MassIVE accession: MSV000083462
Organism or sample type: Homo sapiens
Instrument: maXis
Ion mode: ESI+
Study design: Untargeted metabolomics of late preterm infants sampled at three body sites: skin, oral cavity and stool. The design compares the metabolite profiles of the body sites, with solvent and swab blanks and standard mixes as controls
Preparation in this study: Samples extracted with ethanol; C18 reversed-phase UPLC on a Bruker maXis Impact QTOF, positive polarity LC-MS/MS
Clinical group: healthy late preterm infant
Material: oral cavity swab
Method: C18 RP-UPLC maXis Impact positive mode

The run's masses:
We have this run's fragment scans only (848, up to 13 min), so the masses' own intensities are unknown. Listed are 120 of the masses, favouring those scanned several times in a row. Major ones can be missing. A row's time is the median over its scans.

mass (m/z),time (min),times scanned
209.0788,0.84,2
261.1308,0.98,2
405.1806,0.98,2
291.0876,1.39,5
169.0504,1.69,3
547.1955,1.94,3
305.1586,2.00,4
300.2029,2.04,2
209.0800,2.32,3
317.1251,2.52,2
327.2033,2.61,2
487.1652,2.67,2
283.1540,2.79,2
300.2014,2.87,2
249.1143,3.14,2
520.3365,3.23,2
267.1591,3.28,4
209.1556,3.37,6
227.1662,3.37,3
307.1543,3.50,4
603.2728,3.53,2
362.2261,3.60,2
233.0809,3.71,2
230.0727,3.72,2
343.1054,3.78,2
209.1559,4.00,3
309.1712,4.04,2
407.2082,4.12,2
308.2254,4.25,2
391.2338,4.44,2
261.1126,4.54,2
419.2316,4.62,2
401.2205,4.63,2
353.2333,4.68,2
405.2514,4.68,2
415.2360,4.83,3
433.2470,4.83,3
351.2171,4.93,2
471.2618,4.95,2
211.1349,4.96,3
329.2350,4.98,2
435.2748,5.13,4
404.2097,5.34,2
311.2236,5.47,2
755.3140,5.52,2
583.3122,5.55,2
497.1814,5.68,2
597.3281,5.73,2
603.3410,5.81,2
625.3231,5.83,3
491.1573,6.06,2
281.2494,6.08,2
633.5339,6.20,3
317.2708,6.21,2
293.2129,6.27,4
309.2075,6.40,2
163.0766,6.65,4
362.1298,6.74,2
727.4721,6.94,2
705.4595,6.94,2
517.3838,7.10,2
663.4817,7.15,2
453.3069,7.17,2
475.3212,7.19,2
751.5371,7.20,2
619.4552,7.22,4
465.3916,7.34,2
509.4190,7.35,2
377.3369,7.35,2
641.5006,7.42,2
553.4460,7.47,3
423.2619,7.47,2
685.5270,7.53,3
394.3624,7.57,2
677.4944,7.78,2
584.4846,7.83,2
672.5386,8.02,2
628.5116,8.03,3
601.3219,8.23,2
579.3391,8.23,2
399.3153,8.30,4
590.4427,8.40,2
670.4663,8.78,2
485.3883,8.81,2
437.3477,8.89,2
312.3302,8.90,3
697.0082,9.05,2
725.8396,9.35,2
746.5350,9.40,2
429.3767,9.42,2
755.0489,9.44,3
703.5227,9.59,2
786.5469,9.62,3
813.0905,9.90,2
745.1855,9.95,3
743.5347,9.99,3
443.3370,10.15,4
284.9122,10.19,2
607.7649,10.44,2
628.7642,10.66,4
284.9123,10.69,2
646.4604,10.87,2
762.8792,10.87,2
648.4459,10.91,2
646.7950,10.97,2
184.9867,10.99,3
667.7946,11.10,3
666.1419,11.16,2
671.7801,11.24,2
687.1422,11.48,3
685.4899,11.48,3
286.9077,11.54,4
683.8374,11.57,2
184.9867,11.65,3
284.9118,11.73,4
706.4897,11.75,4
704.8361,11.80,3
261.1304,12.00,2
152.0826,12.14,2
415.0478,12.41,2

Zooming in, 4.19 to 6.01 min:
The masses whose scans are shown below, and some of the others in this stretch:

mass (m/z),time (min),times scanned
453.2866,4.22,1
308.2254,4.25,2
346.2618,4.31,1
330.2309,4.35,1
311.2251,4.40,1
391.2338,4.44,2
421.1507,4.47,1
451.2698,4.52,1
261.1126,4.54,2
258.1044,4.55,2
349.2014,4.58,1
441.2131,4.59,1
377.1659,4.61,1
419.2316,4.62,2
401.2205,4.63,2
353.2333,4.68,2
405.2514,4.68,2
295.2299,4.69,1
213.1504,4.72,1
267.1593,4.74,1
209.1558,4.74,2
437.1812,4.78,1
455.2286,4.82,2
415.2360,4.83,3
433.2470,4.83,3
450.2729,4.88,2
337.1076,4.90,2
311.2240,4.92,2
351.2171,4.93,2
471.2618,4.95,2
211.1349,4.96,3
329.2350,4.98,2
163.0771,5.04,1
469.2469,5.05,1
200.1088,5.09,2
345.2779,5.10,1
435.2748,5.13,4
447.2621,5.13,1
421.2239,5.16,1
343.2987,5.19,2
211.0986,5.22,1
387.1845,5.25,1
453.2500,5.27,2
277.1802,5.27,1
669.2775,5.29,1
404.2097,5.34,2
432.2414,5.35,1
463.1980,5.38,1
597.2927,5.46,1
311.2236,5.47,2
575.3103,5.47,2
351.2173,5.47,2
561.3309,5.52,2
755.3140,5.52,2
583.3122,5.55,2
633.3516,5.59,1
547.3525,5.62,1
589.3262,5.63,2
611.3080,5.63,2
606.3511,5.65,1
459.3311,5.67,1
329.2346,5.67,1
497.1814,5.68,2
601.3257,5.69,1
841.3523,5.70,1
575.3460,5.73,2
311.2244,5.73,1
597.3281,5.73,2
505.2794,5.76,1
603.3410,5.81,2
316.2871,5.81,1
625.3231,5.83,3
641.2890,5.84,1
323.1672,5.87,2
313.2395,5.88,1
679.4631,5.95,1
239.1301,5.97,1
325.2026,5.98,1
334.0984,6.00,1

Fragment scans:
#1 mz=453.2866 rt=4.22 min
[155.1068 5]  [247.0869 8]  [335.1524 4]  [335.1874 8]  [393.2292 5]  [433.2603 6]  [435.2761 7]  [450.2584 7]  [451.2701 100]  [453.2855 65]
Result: Ranked ion formulas (unconfirmed): C26H37N4O3+ 0.15. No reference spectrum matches.

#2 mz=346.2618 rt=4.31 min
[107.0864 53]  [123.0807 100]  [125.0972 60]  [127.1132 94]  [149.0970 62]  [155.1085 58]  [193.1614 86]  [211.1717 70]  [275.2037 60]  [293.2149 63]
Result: Ion C18H36NO5+, likely [M+NH4]+ of C18H32O5; structure open. A better scan would help confirm this. Confidence 0.84.
Peak assignments: m/z 107.0864 C8H11+; m/z 123.0807 C8H11O+; m/z 125.0972 C8H13O+; m/z 127.1132 C8H15O+; m/z 149.0970 C10H13O+; m/z 155.1085 C9H15O2+; m/z 211.1717 C13H23O2+; m/z 275.2037 C18H27O2+; m/z 293.2149 C18H29O3+ (loss of 2 H2O + NH3)

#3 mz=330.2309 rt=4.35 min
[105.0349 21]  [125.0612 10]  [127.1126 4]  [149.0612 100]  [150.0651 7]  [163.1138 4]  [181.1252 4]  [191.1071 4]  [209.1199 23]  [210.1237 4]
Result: Ion C17H32NO5+, likely [M+NH4]+ of C17H28O5; structure open. A better scan would help confirm this. Confidence 0.75.
Peak assignments: m/z 105.0349 C7H5O+; m/z 125.0612 C7H9O2+; m/z 127.1126 C8H15O+; m/z 149.0612 C9H9O2+; m/z 181.1252 C11H17O2+

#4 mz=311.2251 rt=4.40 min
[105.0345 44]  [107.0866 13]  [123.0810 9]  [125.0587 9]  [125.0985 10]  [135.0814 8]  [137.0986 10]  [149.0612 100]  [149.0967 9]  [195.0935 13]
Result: Ion formula probably C18H31O4+. Confidence 0.72.
Peak assignments: m/z 105.0345 C7H5O+; m/z 107.0866 C8H11+; m/z 123.0810 C8H11O+; m/z 125.0587 C7H9O2+; m/z 125.0985 C8H13O+; m/z 135.0814 C9H11O+; m/z 137.0986 C9H13O+; m/z 149.0612 C9H9O2+; m/z 149.0967 C10H13O+

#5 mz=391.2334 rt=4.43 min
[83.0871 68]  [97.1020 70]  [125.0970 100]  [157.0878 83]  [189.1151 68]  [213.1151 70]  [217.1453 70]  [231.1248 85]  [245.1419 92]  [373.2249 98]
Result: Ion formula probably C19H35O8+.
Peak assignments: m/z 83.0871 C6H11+; m/z 97.1020 C7H13+; m/z 125.0970 C8H13O+; m/z 157.0878 C8H13O3+; m/z 189.1151 C9H17O4+; m/z 213.1151 C11H17O4+; m/z 217.1453 C11H21O4+; m/z 231.1248 C11H19O5+; m/z 245.1419 C12H21O5+; m/z 373.2249 C19H33O7+ (loss of H2O)

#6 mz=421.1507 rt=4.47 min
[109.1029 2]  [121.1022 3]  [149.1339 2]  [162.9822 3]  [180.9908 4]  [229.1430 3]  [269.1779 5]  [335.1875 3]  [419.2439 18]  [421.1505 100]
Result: Ion formula probably C19H26NaO9+. A better scan would help confirm this.

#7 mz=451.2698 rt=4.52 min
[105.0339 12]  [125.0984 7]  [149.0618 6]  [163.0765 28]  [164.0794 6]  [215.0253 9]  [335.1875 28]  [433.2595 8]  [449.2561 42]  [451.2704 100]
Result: Neutral losses: H2O to 433.2595. Ranked ion formulas (unconfirmed): C26H35N4O3+ 0.18. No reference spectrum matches.

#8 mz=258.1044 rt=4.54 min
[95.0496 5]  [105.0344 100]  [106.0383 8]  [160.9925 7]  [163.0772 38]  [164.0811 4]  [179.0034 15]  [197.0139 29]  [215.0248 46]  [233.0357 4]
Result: Likely calcium adduct ion: CaC10H20NO4+. Confidence 0.52.

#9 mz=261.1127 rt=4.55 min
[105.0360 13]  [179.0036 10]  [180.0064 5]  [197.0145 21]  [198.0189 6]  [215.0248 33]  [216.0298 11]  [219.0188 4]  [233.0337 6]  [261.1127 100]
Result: Ion formula probably C13H18NaO4+. Another ion of the same compound would help confirm this.

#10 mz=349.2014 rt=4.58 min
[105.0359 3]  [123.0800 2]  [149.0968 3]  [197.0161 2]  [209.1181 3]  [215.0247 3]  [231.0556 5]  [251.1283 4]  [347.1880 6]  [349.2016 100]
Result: The ion is C20H29O5+.

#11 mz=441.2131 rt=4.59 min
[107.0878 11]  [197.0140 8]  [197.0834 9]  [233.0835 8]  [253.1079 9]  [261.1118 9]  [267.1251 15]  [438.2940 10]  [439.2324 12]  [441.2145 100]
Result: Ion formula probably C20H34NaO9+.
Peak assignments: m/z 107.0878 C8H11+; m/z 197.0834 C10H13O4+; m/z 233.0835 C13H13O4+; m/z 261.1118 C13H18NaO4+; m/z 441.2145 C20H34NaO9+ precursor

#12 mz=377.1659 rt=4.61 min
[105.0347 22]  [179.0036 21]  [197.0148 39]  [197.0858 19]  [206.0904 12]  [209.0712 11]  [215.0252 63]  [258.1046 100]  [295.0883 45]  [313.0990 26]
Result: Ranked ion formulas (unconfirmed): C18H25N4O3S+ 0.12. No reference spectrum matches.

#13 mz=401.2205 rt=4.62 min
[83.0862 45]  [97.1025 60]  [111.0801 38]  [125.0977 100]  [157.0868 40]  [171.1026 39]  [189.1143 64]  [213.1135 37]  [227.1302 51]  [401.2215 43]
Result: Ion formula probably C20H33O8+. Confidence 0.78.
Peak assignments: m/z 83.0862 C6H11+; m/z 97.1025 C7H13+; m/z 111.0801 C7H11O+; m/z 125.0977 C8H13O+; m/z 157.0868 C8H13O3+; m/z 171.1026 C9H15O3+; m/z 189.1143 C9H17O4+; m/z 213.1135 C11H17O4+; m/z 227.1302 C12H19O4+; m/z 401.2215 C20H33O8+ precursor

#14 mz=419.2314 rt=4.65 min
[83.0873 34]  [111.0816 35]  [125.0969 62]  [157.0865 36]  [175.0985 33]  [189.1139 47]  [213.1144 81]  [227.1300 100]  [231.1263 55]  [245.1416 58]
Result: Ion formula probably C20H35O9+.
Peak assignments: m/z 83.0873 C6H11+; m/z 111.0816 C7H11O+; m/z 125.0969 C8H13O+; m/z 157.0865 C8H13O3+; m/z 175.0985 C8H15O4+; m/z 189.1139 C9H17O4+; m/z 213.1144 C11H17O4+; m/z 227.1300 C12H19O4+; m/z 231.1263 C11H19O5+; m/z 245.1416 C12H21O5+

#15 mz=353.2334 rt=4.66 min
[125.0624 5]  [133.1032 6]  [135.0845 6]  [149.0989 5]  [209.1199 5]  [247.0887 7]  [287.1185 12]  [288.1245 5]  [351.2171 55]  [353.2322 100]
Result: Ion formula probably C20H33O5+.

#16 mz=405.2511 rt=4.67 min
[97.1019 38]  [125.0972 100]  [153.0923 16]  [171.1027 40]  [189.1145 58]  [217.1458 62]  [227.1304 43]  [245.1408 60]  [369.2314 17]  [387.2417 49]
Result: Ion formula probably C20H37O8+.
Peak assignments: m/z 97.1019 C7H13+; m/z 125.0972 C8H13O+; m/z 153.0923 C9H13O2+; m/z 171.1027 C9H15O3+; m/z 189.1145 C9H17O4+; m/z 217.1458 C11H21O4+; m/z 227.1304 C12H19O4+; m/z 245.1408 C12H21O5+; m/z 369.2314 C20H33O6+ (loss of 2 H2O); m/z 387.2417 C20H35O7+ (loss of H2O)

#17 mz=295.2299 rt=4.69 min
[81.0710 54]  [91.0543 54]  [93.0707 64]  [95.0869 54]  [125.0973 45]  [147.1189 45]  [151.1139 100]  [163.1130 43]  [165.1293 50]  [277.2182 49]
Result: The ion is C18H31O3+. A better scan would help confirm this. Confidence 0.97.
Peak assignments: m/z 81.0710 C6H9+; m/z 91.0543 C7H7+; m/z 93.0707 C7H9+; m/z 95.0869 C7H11+; m/z 125.0973 C8H13O+; m/z 147.1189 C11H15+; m/z 151.1139 C10H15O+; m/z 163.1130 C11H15O+; m/z 165.1293 C11H17O+; m/z 277.2182 C18H29O2+ (loss of H2O)

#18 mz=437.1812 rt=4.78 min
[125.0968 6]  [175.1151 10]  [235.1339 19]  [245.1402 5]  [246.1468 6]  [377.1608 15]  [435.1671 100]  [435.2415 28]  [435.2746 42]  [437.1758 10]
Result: Ion C20H30NaO9+, likely [M+Na]+ of C20H30O9; structure open. Some main peaks are unassigned, so the spectrum may be mixed.

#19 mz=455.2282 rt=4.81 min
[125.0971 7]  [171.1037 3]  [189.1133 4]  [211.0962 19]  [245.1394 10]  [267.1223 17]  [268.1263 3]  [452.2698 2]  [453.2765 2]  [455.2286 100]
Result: Ion formula probably C21H36NaO9+.
Peak assignments: m/z 125.0971 C8H13O+; m/z 171.1037 C9H15O3+; m/z 189.1133 C9H17O4+; m/z 455.2286 C21H36NaO9+ precursor

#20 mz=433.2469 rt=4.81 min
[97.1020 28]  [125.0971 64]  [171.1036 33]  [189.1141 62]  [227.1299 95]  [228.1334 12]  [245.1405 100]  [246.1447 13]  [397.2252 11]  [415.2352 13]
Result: Likely magnesium adduct ion: MgC18H39N3O5S+. Confidence 0.54.

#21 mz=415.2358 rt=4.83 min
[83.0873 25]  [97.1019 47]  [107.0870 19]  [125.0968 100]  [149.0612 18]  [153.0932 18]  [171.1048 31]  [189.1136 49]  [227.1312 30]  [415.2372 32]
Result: Ion formula probably C21H35O8+. Confidence 0.67.
Peak assignments: m/z 83.0873 C6H11+; m/z 97.1019 C7H13+; m/z 107.0870 C8H11+; m/z 125.0968 C8H13O+; m/z 149.0612 C9H9O2+; m/z 153.0932 C9H13O2+; m/z 189.1136 C9H17O4+; m/z 227.1312 C12H19O4+; m/z 415.2372 C21H35O8+ precursor

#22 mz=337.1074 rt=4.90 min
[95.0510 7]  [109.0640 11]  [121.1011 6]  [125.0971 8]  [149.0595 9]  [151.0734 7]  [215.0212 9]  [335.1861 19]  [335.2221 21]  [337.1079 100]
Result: Ion formula probably C18H18NaO5+. A better scan would help confirm this. Confidence 0.72.
Peak assignments: m/z 95.0510 C6H7O+; m/z 125.0971 C8H13O+; m/z 151.0734 C7H12NaO2+; m/z 337.1079 C18H18NaO5+ precursor

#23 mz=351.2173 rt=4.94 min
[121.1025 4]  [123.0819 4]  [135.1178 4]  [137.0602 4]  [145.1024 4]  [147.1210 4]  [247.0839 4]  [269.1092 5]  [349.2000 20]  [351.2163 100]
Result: The ion is C20H31O5+.

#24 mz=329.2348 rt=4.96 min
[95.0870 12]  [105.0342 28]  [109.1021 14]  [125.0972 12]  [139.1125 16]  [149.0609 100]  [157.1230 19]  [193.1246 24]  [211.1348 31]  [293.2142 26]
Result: Tentatively the lipid FA 18:2;O3 (C18H32O5, [M+H]+). Confidence 0.58.
Peak assignments: m/z 95.0870 C7H11+; m/z 105.0342 C7H5O+; m/z 109.1021 C8H13+; m/z 125.0972 C8H13O+; m/z 139.1125 C9H15O+; m/z 149.0609 C9H9O2+; m/z 157.1230 C9H17O2+; m/z 211.1348 C12H19O3+; m/z 293.2142 C18H29O3+ (loss of 2 H2O)

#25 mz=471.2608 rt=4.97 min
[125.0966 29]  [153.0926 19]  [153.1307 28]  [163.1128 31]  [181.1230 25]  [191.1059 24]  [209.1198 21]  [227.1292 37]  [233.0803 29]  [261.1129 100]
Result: No confident formula. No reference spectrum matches.

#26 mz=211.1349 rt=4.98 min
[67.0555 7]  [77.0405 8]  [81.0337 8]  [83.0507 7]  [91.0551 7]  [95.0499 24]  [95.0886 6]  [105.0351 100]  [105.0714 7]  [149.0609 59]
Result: Ion C12H19O3+, likely [M+H]+ of C12H18O3; structure open. Confidence 0.84.
Peak assignments: m/z 67.0555 C5H7+; m/z 77.0405 C6H5+; m/z 81.0337 C5H5O+; m/z 83.0507 C5H7O+; m/z 91.0551 C7H7+; m/z 95.0499 C6H7O+; m/z 105.0351 C7H5O+; m/z 105.0714 C8H9+; m/z 149.0609 C9H9O2+

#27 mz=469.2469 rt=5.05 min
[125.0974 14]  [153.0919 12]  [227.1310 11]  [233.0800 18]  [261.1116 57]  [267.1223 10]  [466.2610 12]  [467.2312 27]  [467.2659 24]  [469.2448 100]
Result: No confident formula. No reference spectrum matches.

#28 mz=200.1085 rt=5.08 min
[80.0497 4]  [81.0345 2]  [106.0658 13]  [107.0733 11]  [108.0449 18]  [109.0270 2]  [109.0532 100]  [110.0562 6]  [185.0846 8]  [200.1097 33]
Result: [M+H]+ of C13H13NO; a weak lead is 3-(4-methylanilino)phenol, Cc1ccc(Nc2cccc(O)c2)cc1 or something close to it. Confidence 0.51. Class: Benzene and substituted derivatives.
Peak assignments: m/z 80.0497 C5H6N+; m/z 106.0658 C7H8N+ (loss of C6H6O); m/z 108.0449 C6H6NO+ (loss of C7H8); m/z 200.1097 C13H14NO+ precursor

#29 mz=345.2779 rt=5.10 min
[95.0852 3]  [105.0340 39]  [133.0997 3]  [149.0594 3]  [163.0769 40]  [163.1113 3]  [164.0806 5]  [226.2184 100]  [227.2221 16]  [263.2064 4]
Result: [M+H]+ of C18H36N2O4; probably CCCCCCCCCCCC(=O)NCCN(CCO)CC(=O)O or a near isomer. Confidence 0.74.
Peak assignments: m/z 105.0340 C7H5O+; m/z 163.0769 C10H11O2+; m/z 226.2184 C14H28NO+

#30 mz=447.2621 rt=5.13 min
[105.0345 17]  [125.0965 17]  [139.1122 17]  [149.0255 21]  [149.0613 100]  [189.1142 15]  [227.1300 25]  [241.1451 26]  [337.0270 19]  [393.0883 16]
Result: Ion formula probably C22H39O9+.
Peak assignments: m/z 105.0345 C7H5O+; m/z 125.0965 C8H13O+; m/z 139.1122 C9H15O+; m/z 149.0255 C8H5O3+; m/z 149.0613 C9H9O2+; m/z 189.1142 C9H17O4+; m/z 227.1300 C12H19O4+; m/z 241.1451 C13H21O4+

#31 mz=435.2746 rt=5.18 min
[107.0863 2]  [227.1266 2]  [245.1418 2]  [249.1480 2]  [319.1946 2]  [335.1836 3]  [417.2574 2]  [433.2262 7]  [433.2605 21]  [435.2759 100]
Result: Ion formula probably C23H40NaO6+. Another ion of the same compound would help confirm this.

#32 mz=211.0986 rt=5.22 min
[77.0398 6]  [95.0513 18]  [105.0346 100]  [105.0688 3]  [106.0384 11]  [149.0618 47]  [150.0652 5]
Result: Likely 2-(2-Hydroxyethoxy)ethyl benzoate, O=C(OCCOCCO)c1ccccc1 (C11H14O4, [M+H]+). Confidence 0.75. Class: Benzene and substituted derivatives.
Peak assignments: m/z 77.0398 C6H5+ phenyl; m/z 95.0513 C6H7O+; m/z 105.0346 C7H5O+ benzoyl; m/z 149.0618 C9H9O2+ (*CCOC(=O)c1ccccc1)
Ranked candidates for C11H14O4 [M+H]+: 2-(2-Hydroxyethoxy)ethyl benzoate, O=C(OCCOCCO)c1ccccc1 (0.75); other (0.25)

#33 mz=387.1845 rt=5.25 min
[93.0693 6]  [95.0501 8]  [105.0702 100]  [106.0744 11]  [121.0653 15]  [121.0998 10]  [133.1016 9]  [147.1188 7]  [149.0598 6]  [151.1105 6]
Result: Ion C22H27O6+, likely [M+H]+ of C22H26O6; structure open. A better scan would help confirm this. Confidence 0.81.
Peak assignments: m/z 93.0693 C7H9+; m/z 95.0501 C6H7O+; m/z 105.0702 C8H9+; m/z 121.0653 C8H9O+; m/z 133.1016 C10H13+; m/z 147.1188 C11H15+; m/z 149.0598 C9H9O2+
Ranked candidates for C22H26O6 [M+H]+: Cc1ccc(C2OC3COC(c4ccc(C)cc4)OC3C(C(O)CO)O2)cc1 (0.41); Cc1ccc(C2OCC(C3OC(c4ccc(C)cc4)OC3C(O)CO)O2)cc1 (0.04); Cc1ccc(C2OCC(C(O)C(O)C3COC(c4ccc(C)cc4)O3)O2)cc1 (0.03); other (0.52)

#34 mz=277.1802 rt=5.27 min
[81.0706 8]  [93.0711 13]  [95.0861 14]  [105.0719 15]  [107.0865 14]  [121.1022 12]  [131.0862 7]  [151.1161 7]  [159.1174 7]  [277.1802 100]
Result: [M+H]+ of C17H24O3; best candidate, uncertain: shogaol, CCCCCC=CC(=O)CCc1ccc(O)c(OC)c1. A better scan would help confirm this. Confidence 0.67.
Peak assignments: m/z 81.0706 C6H9+; m/z 93.0711 C7H9+; m/z 95.0861 C7H11+; m/z 105.0719 C8H9+; m/z 107.0865 C8H11+; m/z 121.1022 C9H13+; m/z 131.0862 C10H11+; m/z 159.1174 C12H15+; m/z 277.1802 C17H25O3+ precursor
Ranked candidates for C17H24O3 [M+H]+: shogaol, CCCCCC=CC(=O)CCc1ccc(O)c(OC)c1 (0.67); other (0.33)

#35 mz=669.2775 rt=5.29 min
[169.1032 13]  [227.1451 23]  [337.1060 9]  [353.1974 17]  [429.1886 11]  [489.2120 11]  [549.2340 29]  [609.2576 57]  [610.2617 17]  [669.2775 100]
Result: Ion formula probably C30H46NaO15+. Confidence 0.69.
Peak assignments: m/z 169.1032 C13H13+; m/z 227.1451 C16H19O+; m/z 429.1886 C22H30NaO7+; m/z 489.2120 C24H34NaO9+; m/z 669.2775 C30H46NaO15+ precursor

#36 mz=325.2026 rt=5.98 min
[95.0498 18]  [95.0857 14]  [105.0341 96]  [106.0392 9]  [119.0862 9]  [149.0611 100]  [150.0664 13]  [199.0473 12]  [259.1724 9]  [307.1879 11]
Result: Ion C18H29O5+, likely [M+H]+ of C18H28O5; structure open. Confidence 0.77. Class: Benzene and substituted derivatives.
Peak assignments: m/z 95.0498 C6H7O+; m/z 95.0857 C7H11+; m/z 105.0341 C7H5O+; m/z 119.0862 C9H11+; m/z 149.0611 C9H9O2+; m/z 259.1724 C17H23O2+
Ranked candidates for C18H28O5 [M+H]+: 2-[2-[2-(2-methylbutoxy)ethoxy]ethoxy]ethyl benzoate, CCC(C)COCCOCCOCCOC(=O)c1ccccc1 (0.27); 2-[2-(2-pentoxyethoxy)ethoxy]ethyl benzoate, CCCCCOCCOCCOCCOC(=O)c1ccccc1 (0.24); other (0.49)

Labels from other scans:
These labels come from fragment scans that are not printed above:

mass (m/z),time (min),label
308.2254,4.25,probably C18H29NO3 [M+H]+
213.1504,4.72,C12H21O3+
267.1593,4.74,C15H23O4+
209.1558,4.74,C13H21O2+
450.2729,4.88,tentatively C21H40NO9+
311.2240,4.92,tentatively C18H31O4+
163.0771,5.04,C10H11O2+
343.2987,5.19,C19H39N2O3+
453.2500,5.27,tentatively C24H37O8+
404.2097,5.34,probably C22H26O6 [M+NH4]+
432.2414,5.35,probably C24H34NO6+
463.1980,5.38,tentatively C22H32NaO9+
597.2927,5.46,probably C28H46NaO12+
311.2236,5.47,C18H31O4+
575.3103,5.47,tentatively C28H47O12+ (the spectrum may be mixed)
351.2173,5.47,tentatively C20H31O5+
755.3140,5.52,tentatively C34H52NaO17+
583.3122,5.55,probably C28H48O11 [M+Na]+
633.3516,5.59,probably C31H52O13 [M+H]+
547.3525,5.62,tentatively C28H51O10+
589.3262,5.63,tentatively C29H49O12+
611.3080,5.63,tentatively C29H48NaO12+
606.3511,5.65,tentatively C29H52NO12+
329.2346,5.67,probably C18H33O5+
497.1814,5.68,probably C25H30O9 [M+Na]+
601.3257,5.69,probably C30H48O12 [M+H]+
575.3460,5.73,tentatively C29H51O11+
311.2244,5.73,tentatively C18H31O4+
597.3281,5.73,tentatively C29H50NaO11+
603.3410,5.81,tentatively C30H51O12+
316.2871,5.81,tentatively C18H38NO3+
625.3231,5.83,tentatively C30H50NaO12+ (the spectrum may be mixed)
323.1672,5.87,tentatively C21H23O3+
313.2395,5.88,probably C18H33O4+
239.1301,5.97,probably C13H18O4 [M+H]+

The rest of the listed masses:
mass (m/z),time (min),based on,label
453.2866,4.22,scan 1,unassigned
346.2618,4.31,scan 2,probably C18H32O5 [M+NH4]+
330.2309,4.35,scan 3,probably C17H28O5 [M+NH4]+
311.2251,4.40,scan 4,tentatively C18H31O4+
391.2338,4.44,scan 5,tentatively C19H35O8+
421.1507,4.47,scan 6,tentatively C19H26NaO9+
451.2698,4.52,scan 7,unassigned
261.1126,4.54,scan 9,tentatively C13H18NaO4+
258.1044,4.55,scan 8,probably a calcium adduct ion
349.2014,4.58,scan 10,probably C20H29O5+
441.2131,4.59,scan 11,tentatively C20H34NaO9+
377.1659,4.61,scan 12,unassigned
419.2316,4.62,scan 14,tentatively C20H35O9+
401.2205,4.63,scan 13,tentatively C20H33O8+
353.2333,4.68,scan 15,tentatively C20H33O5+
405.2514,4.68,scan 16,tentatively C20H37O8+
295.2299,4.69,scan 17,probably C18H31O3+
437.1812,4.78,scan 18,probably C20H30O9 [M+Na]+ (the spectrum may be mixed)
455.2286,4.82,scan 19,tentatively C21H36NaO9+
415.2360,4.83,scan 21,tentatively C21H35O8+
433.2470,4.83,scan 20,probably a magnesium adduct ion
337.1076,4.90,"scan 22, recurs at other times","tentatively C18H18NaO5+ (perhaps background, or a peak's tail)"
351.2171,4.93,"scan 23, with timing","probably C20H31O5+, though it may just be [M+Na]+ of the molecule that gives 329.2350 (tentatively FA 18:2;O3)"
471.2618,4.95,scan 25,unassigned
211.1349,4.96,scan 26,probably C12H18O3 [M+H]+
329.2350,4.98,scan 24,"tentatively FA 18:2;O3, C18H32O5 [M+H]+"
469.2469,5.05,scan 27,unassigned
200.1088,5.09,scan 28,"tentatively 3-(4-methylanilino)phenol or an isomer, C13H13NO [M+H]+"
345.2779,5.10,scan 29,"likely CCCCCCCCCCCC(=O)NCCN(CCO)CC(=O)O or an isomer, C18H36N2O4 [M+H]+, usually a lab contaminant"
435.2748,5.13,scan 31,tentatively C23H40NaO6+
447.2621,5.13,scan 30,tentatively C22H39O9+
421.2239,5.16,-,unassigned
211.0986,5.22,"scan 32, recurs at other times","likely 2-(2-Hydroxyethoxy)ethyl benzoate, C11H14O4 [M+H]+, usually a lab contaminant (perhaps background, or a peak's tail)"
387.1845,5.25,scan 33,probably C22H26O6 [M+H]+
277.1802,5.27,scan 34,"tentatively shogaol, C17H24O3 [M+H]+"
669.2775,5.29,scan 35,tentatively C30H46NaO15+
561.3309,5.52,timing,probably [M+H]+ of the molecule that gives 583.3122 (C28H48O11)
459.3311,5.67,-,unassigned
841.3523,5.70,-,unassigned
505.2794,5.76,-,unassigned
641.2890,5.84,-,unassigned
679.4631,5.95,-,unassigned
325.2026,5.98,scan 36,probably C18H28O5 [M+H]+
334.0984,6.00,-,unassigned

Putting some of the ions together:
- At 5.55 min, 2 masses probably come from one molecule, C28H48O11: 583.3122 [M+Na]+ and 561.3309 [M+H]+.